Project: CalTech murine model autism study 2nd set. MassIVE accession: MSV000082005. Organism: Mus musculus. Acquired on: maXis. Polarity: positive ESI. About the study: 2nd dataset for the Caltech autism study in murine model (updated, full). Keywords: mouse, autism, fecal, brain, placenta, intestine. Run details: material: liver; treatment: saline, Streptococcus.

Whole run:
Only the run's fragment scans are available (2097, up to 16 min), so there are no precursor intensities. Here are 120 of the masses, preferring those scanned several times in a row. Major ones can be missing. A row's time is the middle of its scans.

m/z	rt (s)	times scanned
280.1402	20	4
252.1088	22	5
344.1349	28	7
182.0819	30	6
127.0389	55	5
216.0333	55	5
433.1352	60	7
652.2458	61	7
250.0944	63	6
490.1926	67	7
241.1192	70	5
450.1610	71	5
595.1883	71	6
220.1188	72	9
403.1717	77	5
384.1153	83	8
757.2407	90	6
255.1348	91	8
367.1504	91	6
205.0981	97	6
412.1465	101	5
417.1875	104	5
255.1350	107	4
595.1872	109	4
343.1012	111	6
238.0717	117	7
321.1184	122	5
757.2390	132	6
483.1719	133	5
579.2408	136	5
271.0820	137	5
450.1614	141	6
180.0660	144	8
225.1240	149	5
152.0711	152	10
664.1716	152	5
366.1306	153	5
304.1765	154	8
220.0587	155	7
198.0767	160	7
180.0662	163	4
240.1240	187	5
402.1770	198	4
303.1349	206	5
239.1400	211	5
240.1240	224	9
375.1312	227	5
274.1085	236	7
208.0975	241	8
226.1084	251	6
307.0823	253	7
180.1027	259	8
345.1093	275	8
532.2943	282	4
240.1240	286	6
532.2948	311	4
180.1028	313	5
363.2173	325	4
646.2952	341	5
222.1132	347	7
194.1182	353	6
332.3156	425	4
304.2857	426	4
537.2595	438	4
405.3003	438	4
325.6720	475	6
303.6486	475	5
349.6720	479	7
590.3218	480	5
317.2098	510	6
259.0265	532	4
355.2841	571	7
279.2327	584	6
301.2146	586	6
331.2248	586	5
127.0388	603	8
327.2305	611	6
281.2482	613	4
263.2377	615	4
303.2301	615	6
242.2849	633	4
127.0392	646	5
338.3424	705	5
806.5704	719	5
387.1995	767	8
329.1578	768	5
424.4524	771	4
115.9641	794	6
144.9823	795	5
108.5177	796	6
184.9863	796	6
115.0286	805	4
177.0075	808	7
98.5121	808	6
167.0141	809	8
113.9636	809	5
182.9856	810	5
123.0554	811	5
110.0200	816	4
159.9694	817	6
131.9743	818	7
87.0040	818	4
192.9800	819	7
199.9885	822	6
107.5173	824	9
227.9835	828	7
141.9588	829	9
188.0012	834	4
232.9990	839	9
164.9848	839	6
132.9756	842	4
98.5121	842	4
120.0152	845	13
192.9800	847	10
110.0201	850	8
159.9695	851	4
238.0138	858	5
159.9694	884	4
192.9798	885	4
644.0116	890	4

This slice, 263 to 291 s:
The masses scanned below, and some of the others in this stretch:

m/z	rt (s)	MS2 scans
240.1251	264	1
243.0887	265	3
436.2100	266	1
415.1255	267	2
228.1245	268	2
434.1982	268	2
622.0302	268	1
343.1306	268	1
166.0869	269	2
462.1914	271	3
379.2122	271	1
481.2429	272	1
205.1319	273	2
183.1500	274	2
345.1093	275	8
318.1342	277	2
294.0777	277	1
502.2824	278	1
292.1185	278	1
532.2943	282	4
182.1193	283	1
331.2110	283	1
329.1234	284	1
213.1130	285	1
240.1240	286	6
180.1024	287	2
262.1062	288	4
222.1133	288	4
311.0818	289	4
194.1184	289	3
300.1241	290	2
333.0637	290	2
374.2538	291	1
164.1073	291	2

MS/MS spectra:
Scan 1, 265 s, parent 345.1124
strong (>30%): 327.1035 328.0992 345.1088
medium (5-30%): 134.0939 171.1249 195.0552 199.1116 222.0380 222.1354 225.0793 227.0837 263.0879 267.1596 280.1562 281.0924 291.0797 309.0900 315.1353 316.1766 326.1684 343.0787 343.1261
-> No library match. No formula scored well. Losses from the precursor: H2O to 327.1035, 2 H2O to 309.0900, 3 H2O to 291.0797.

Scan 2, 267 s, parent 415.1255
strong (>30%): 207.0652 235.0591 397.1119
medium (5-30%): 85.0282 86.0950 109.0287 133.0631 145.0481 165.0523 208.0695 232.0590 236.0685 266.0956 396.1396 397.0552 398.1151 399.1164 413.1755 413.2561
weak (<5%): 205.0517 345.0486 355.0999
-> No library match. No formula scored well. Small ions: 85.0282 C4H5O2+.

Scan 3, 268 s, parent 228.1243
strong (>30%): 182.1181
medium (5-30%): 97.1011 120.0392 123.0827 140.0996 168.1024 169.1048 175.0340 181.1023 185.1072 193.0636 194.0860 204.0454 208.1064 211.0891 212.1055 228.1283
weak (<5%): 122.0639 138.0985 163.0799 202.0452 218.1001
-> Likely formula C11H17NO4 ([M+H]+, ion C11H18NO4+). (p = 0.81).
Annotated peaks:
- 97.1011 = C7H13+ loss of C4H5NO4
- 168.1024 = C9H14NO2+ loss of C2H4O2
- 182.1181 = C10H16NO2+ loss of CH2O2

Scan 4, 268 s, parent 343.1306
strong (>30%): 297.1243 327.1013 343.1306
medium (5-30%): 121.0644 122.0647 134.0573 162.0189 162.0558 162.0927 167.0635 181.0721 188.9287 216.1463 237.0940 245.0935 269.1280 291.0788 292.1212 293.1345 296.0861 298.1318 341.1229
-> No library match. No formula scored well. Losses from the precursor: CH2O2 to 297.1243.

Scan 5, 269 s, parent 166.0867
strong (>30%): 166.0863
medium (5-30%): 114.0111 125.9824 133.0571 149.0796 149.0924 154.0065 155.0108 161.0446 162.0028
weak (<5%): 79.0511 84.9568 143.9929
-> Tentative composition C9H12NO2+.

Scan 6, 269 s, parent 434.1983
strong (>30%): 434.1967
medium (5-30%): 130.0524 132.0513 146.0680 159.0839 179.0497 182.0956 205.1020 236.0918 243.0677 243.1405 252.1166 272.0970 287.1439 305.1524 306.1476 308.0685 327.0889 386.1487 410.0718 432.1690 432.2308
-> Likely formula C18H31N3O7S ([M+H]+, ion C18H32N3O7S+). This scan alone may not settle the call. (p = 0.90).
Annotated peaks:
- 130.0524 = C8H6N2+•
- 159.0839 = C8H15OS+
- 236.0918 = C12H14NO4+
- 252.1166 = C12H18N3OS+ loss of C6H14O6
- 272.0970 = C12H18NO4S+ loss of C6H14N2O3
- 287.1439 = C13H23N2O3S+ loss of C5H9NO4
- 305.1524 = C13H25N2O4S+ loss of C5H7NO3
- 308.0685 = C10H16N2O7S+•
- 327.0889 = C15H19O6S+
- 386.1487 = C17H26N2O6S+•
- 434.1967 = C18H32N3O7S+ (precursor)
Candidates for C18H31N3O7S [M+H]+, with the chance of each:
- CCCCCC(=O)CCSCC(NC(=O)CCC(N)C(=O)O)C(=O)NCC(=O)O (in silico), p=15%
- none of these, p=85%

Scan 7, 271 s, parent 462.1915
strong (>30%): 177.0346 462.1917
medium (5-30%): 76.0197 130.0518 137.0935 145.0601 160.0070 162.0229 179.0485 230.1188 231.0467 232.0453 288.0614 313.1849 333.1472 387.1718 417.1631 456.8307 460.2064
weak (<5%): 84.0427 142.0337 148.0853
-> Likely formula C19H31N3O8S ([M+H]+, ion C19H32N3O8S+). This scan alone may not settle the call. (p = 0.82).
Annotated peaks:
- 130.0518 = C8H6N2+•
- 137.0935 = C4H13N2O3+
- 142.0337 = C6H8NOS+
- 145.0601 = C5H9N2O3+
- 160.0070 = C5H6NO3S+
- 162.0229 = C5H8NO3S+
- 230.1188 = C14H16NO2+
- 232.0453 = C8H10NO7+
- 333.1472 = C14H25N2O5S+ loss of C5H7NO3
- 387.1718 = C18H29NO6S+•
- 462.1917 = C19H32N3O8S+ (precursor)

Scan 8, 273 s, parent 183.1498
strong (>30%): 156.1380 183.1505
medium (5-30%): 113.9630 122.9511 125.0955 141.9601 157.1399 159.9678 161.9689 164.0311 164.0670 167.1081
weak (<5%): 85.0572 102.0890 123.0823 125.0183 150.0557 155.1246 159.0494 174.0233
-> Likely formula C10H18N2O ([M+H]+, ion C10H19N2O+). (p = 0.84).
Annotated peaks:
- 125.0955 = C8H13O+ loss of C2H6N2
- 156.1380 = C9H18NO+ loss of HCN
- 183.1505 = C10H19N2O+ (precursor)

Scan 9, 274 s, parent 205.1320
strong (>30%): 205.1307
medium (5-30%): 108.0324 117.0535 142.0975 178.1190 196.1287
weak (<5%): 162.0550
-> Elutes with scan 8, and the two masses fit one molecule, C10H18N2O, as [M+H]+ there and [M+Na]+ here. That would make the ion C10H18N2NaO+.

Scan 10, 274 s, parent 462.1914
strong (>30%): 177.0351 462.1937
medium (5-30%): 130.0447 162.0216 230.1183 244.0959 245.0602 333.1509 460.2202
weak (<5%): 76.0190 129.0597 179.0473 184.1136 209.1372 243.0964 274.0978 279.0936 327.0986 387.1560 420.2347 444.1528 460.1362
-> Likely formula C19H31N3O8S ([M+H]+, ion C19H32N3O8S+). This scan alone may not settle the call. (p = 0.80).
Annotated peaks:
- 184.1136 = C13H14N+
- 230.1183 = C14H16NO2+
- 274.0978 = C8H20NO7S+ loss of C11H12N2O
- 462.1937 = C19H32N3O8S+ (precursor)

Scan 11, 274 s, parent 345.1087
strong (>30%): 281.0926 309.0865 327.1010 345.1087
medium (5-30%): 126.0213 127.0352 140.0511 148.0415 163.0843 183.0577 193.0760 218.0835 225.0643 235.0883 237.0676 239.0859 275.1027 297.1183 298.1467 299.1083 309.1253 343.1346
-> Tentative composition C17H17N2O6+.

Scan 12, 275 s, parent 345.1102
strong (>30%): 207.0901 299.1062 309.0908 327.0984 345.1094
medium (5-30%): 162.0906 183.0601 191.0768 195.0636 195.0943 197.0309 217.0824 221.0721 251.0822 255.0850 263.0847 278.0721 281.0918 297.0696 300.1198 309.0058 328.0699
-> Tentative composition C17H17N2O6+. This scan alone may not settle the call.

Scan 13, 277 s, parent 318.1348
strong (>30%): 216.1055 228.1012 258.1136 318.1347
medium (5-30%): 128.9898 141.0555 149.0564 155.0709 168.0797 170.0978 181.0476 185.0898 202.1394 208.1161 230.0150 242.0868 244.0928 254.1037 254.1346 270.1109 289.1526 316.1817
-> Tentative composition C17H20NO5+.

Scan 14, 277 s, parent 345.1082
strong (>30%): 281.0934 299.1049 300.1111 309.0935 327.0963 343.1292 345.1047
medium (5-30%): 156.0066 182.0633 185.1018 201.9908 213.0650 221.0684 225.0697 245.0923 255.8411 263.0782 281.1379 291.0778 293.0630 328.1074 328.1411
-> Tentative composition C17H17N2O6+. (p = 0.70).
Annotated peaks:
- 156.0066 = C6H4O5+•
- 213.0650 = C12H9N2O2+ loss of C5H8O4
- 221.0684 = C11H11NO4+•
- 245.0923 = C13H13N2O3+ loss of C4H4O3
- 263.0782 = C13H13NO5+•
- 281.0934 = C16H13N2O3+ loss of CH2O2 + H2O
- 291.0778 = C17H11N2O3+ loss of 3 H2O
- 299.1049 = C16H15N2O4+ loss of CH2O2
- 300.1111 = C16H16N2O4+•
- 327.0963 = C17H15N2O5+ loss of H2O
- 328.1074 = C17H16N2O5+•

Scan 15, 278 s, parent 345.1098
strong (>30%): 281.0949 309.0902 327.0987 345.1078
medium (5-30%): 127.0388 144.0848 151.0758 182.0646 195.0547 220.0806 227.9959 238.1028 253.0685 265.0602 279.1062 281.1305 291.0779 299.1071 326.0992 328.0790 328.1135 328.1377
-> Tentative composition C17H17N2O6+. This scan alone may not settle the call.

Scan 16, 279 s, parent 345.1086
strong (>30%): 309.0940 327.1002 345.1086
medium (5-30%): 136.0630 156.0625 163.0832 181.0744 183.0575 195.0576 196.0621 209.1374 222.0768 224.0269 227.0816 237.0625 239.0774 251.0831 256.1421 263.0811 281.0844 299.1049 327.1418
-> Likely formula C17H16N2O6 ([M+H]+, ion C17H17N2O6+). (p = 0.71).
Annotated peaks:
- 136.0630 = C7H8N2O+•
- 181.0744 = C9H11NO3+•
- 196.0621 = C9H10NO4+ loss of C8H7NO2
- 222.0768 = C11H12NO4+ loss of C6H5NO2
- 227.0816 = C13H11N2O2+ loss of C4H6O4
- 237.0625 = C11H11NO5+•
- 251.0831 = C15H11N2O2+ loss of C2H6O4
- 263.0811 = C16H11N2O2+
- 299.1049 = C16H15N2O4+ loss of CH2O2
- 327.1002 = C17H15N2O5+ loss of H2O
- 345.1086 = C17H17N2O6+ (precursor)

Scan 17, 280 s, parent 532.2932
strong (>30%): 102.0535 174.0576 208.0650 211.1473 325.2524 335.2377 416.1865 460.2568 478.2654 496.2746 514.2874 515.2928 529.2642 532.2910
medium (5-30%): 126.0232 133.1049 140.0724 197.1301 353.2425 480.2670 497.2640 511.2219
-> Tentative composition C26H46NO8S+. (p = 0.83).
Annotated peaks:
- 126.0232 = C2H8NO3S+
- 133.1049 = C7H17S+
- 174.0576 = C7H12NO2S+
- 208.0650 = C7H14NO4S+
- 211.1473 = C16H19+
- 325.2524 = C23H33O+
- 335.2377 = C24H31O+
- 416.1865 = C20H32O7S+•
- 478.2654 = C26H40NO5S+ loss of 3 H2O
- 480.2670 = C22H42NO8S+ loss of C4H4
- 496.2746 = C26H42NO6S+ loss of 2 H2O
- 514.2874 = C26H44NO7S+ loss of H2O
- 515.2928 = C26H45NO7S+•
- 532.2910 = C26H46NO8S+ (precursor)
Candidates for C26H45NO8S [M+H]+, with the chance of each:
- CCC12CCC(O)CC1C(O)C(O)C1C3CCC(C(C)CCC(=O)NCCS(=O)(=O)O)C3C(O)CC12, p=17%
- CC(CCC(=O)NCCS(=O)(=O)O)C1CCC2C3C(O)CC4C(O)C(O)CCC4(C)C3CC(O)C12C, p=11%
- CC(CC(O)C(=O)NCCS(=O)(=O)O)C1CC(O)C2C3C(O)CC4CC(O)CCC4(C)C3CCC12C, p=8%
- CC(CCC(=O)NCCS(=O)(=O)O)C1CCC2C3C(O)C(O)C4CC(O)CCC4(C)C3CC(O)C12C (in silico), p=3%
- none of these, p=61%

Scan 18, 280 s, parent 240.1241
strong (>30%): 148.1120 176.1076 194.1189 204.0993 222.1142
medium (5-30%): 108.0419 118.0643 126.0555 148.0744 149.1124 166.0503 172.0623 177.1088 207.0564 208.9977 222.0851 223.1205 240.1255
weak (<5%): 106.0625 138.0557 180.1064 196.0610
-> Likely formula C12H17NO4 ([M+H]+, ion C12H18NO4+). (p = 0.95).
Annotated peaks:
- 118.0643 = C8H8N+ loss of C4H10O4
- 126.0555 = C6H8NO2+ loss of C6H10O2
- 138.0557 = C7H8NO2+ loss of C5H10O2
- 148.1120 = C10H14N+ loss of C2H4O4
- 166.0503 = C8H8NO3+ loss of C4H10O
- 176.1076 = C11H14NO+ loss of CH2O2 + H2O
- 194.1189 = C11H16NO2+ loss of CH2O2
- 196.0610 = C9H10NO4+ loss of C3H8
- 222.1142 = C12H16NO3+ loss of H2O
- 240.1255 = C12H18NO4+ (precursor)
Candidates for C12H17NO4 [M+H]+, with the chance of each:
- 1-(5-carboxypentyl)pyrraline, O=Cc1ccc(CO)n1CCCCCC(=O)O, p=13%
- CCC(C)C(C(=O)O)n1c(C=O)ccc1CO (in silico), p=7%
- 2-[2-formyl-5-(hydroxymethyl)pyrrol-1-yl]hexanoic acid, CCCCC(C(=O)O)n1c(C=O)ccc1CO, p=5%
- 4-pentyl-1,4-dihydropyridine-3,5-dicarboxylic acid, CCCCCC1C(C(=O)O)=CNC=C1C(=O)O, p=3%
- none of these, p=72%

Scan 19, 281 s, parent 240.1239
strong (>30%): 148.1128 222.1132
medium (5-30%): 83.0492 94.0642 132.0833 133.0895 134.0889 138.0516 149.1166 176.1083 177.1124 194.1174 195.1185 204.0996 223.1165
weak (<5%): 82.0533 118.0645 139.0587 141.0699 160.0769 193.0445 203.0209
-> Likely formula C12H17NO4 ([M+H]+, ion C12H18NO4+). (p = 0.92).
Annotated peaks:
- 83.0492 = C5H7O+ loss of C7H11NO3
- 94.0642 = C6H8N+ loss of C6H10O4
- 133.0895 = C9H11N+•
- 148.1128 = C10H14N+ loss of C2H4O4
- 176.1083 = C11H14NO+ loss of CH2O2 + H2O
- 194.1174 = C11H16NO2+ loss of CH2O2
- 222.1132 = C12H16NO3+ loss of H2O

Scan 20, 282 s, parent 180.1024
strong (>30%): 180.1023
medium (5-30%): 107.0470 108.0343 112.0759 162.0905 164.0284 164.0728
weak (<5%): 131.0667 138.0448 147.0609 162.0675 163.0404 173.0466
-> Likely formula C10H13NO2 ([M+H]+, ion C10H14NO2+).

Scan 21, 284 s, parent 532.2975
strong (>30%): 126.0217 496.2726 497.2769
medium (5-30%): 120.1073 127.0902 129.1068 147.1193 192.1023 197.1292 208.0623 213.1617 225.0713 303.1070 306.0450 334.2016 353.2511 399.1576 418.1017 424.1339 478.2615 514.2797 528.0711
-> Likely formula C26H45NO8S ([M+H]+, ion C26H46NO8S+). (p = 0.86). Class: Steroids and steroid derivatives. This scan alone may not settle the call.
Annotated peaks:
- 126.0217 = C2H8NO3S+
- 147.1193 = C8H19S+
- 192.1023 = C11H14NO2+
- 208.0623 = C10H10NO4+
- 303.1070 = C13H19O8+
- 334.2016 = C19H28NO4+
- 478.2615 = C26H40NO5S+ loss of 3 H2O
- 496.2726 = C26H42NO6S+ loss of 2 H2O

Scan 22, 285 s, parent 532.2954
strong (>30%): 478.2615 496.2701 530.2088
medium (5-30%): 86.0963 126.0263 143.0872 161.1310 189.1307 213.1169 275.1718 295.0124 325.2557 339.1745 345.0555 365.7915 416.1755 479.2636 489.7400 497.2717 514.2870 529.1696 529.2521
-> Tentative composition C26H46NO8S+.

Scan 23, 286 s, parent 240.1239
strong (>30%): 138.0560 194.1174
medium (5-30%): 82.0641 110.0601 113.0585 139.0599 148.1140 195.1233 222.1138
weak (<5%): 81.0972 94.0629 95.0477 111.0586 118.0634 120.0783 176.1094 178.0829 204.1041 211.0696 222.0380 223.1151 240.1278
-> Likely formula C12H17NO4 ([M+H]+, ion C12H18NO4+). (p = 0.96).
Annotated peaks:
- 82.0641 = C5H8N+ loss of C7H10O4
- 110.0601 = C6H8NO+ loss of C6H10O3
- 138.0560 = C7H8NO2+ loss of C5H10O2
- 194.1174 = C11H16NO2+ loss of CH2O2
- 222.1138 = C12H16NO3+ loss of H2O

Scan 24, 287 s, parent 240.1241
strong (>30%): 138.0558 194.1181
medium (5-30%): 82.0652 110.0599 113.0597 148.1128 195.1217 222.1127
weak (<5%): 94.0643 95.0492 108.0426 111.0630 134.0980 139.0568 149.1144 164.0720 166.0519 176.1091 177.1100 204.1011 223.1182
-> Likely formula C12H17NO4 ([M+H]+, ion C12H18NO4+). (p = 0.98).
Annotated peaks:
- 82.0652 = C5H8N+ loss of C7H10O4
- 110.0599 = C6H8NO+ loss of C6H10O3
- 113.0597 = C6H9O2+ loss of C6H9NO2
- 138.0558 = C7H8NO2+ loss of C5H10O2
- 148.1128 = C10H14N+ loss of C2H4O4
- 194.1181 = C11H16NO2+ loss of CH2O2
- 222.1127 = C12H16NO3+ loss of H2O

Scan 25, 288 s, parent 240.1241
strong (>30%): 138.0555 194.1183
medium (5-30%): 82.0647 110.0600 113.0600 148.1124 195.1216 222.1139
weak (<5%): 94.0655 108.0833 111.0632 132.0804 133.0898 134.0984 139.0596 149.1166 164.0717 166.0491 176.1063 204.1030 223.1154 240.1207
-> Likely formula C12H17NO4 ([M+H]+, ion C12H18NO4+). (p = 0.98).
Annotated peaks:
- 82.0647 = C5H8N+ loss of C7H10O4
- 110.0600 = C6H8NO+ loss of C6H10O3
- 113.0600 = C6H9O2+ loss of C6H9NO2
- 138.0555 = C7H8NO2+ loss of C5H10O2
- 148.1124 = C10H14N+ loss of C2H4O4
- 194.1183 = C11H16NO2+ loss of CH2O2
- 222.1139 = C12H16NO3+ loss of H2O

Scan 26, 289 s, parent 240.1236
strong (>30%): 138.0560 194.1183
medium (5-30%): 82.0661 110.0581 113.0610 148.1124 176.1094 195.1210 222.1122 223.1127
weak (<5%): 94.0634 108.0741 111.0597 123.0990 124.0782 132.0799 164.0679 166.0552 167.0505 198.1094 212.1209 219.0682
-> Likely formula C12H17NO4 ([M+H]+, ion C12H18NO4+). (p = 0.96).
Annotated peaks:
- 82.0661 = C5H8N+ loss of C7H10O4
- 113.0610 = C6H9O2+ loss of C6H9NO2
- 138.0560 = C7H8NO2+ loss of C5H10O2
- 148.1124 = C10H14N+ loss of C2H4O4
- 194.1183 = C11H16NO2+ loss of CH2O2
- 222.1122 = C12H16NO3+ loss of H2O

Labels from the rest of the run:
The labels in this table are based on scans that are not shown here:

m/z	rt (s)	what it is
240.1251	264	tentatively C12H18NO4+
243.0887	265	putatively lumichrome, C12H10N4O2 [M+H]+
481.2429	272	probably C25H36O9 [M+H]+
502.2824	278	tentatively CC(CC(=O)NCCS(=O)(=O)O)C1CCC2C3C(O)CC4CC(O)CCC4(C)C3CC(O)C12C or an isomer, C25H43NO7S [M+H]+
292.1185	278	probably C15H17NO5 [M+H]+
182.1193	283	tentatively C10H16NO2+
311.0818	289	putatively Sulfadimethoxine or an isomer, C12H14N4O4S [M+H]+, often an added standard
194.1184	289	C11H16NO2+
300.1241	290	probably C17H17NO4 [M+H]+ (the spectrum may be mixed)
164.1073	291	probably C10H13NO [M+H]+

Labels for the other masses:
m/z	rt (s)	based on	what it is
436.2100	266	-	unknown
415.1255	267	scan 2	unknown
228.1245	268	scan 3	probably C11H17NO4 [M+H]+
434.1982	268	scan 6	probably C18H31N3O7S [M+H]+
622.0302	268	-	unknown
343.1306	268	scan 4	unknown
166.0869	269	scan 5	tentatively C9H12NO2+
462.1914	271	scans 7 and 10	probably C19H31N3O8S [M+H]+
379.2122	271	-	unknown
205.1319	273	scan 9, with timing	probably [M+Na]+ of the molecule that gives 183.1500 (C10H18N2O)
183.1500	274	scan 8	probably C10H18N2O [M+H]+
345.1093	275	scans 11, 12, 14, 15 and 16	probably C17H16N2O6 [M+H]+
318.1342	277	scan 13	tentatively C17H20NO5+
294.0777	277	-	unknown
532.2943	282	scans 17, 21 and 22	probably C26H45NO8S [M+H]+
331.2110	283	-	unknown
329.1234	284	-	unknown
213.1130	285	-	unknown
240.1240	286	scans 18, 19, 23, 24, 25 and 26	probably C12H17NO4 [M+H]+
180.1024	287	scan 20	probably C10H13NO2 [M+H]+
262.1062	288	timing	probably [M+Na]+ of the molecule that gives 240.1240 (C12H17NO4)
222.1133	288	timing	probably [M+H-H2O]+ of the molecule that gives 240.1240 (C12H17NO4)
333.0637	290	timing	probably [M+Na]+ of the molecule that gives 311.0818 (putatively Sulfadimethoxine or an isomer), often an added standard
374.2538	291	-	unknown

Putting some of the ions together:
- At 274 s, 2 masses probably come from one molecule, C10H18N2O: 183.1500 [M+H]+ and 205.1319 [M+Na]+.
- At 286 s, 3 masses probably come from one molecule, C12H17NO4: 240.1240 [M+H]+, 262.1062 [M+Na]+ and 222.1133 [M+H-H2O]+.
- At 289 s, 2 masses probably come from one molecule, putatively Sulfadimethoxine or an isomer (C12H14N4O4S), often an added standard: 311.0818 [M+H]+ and 333.0637 [M+Na]+.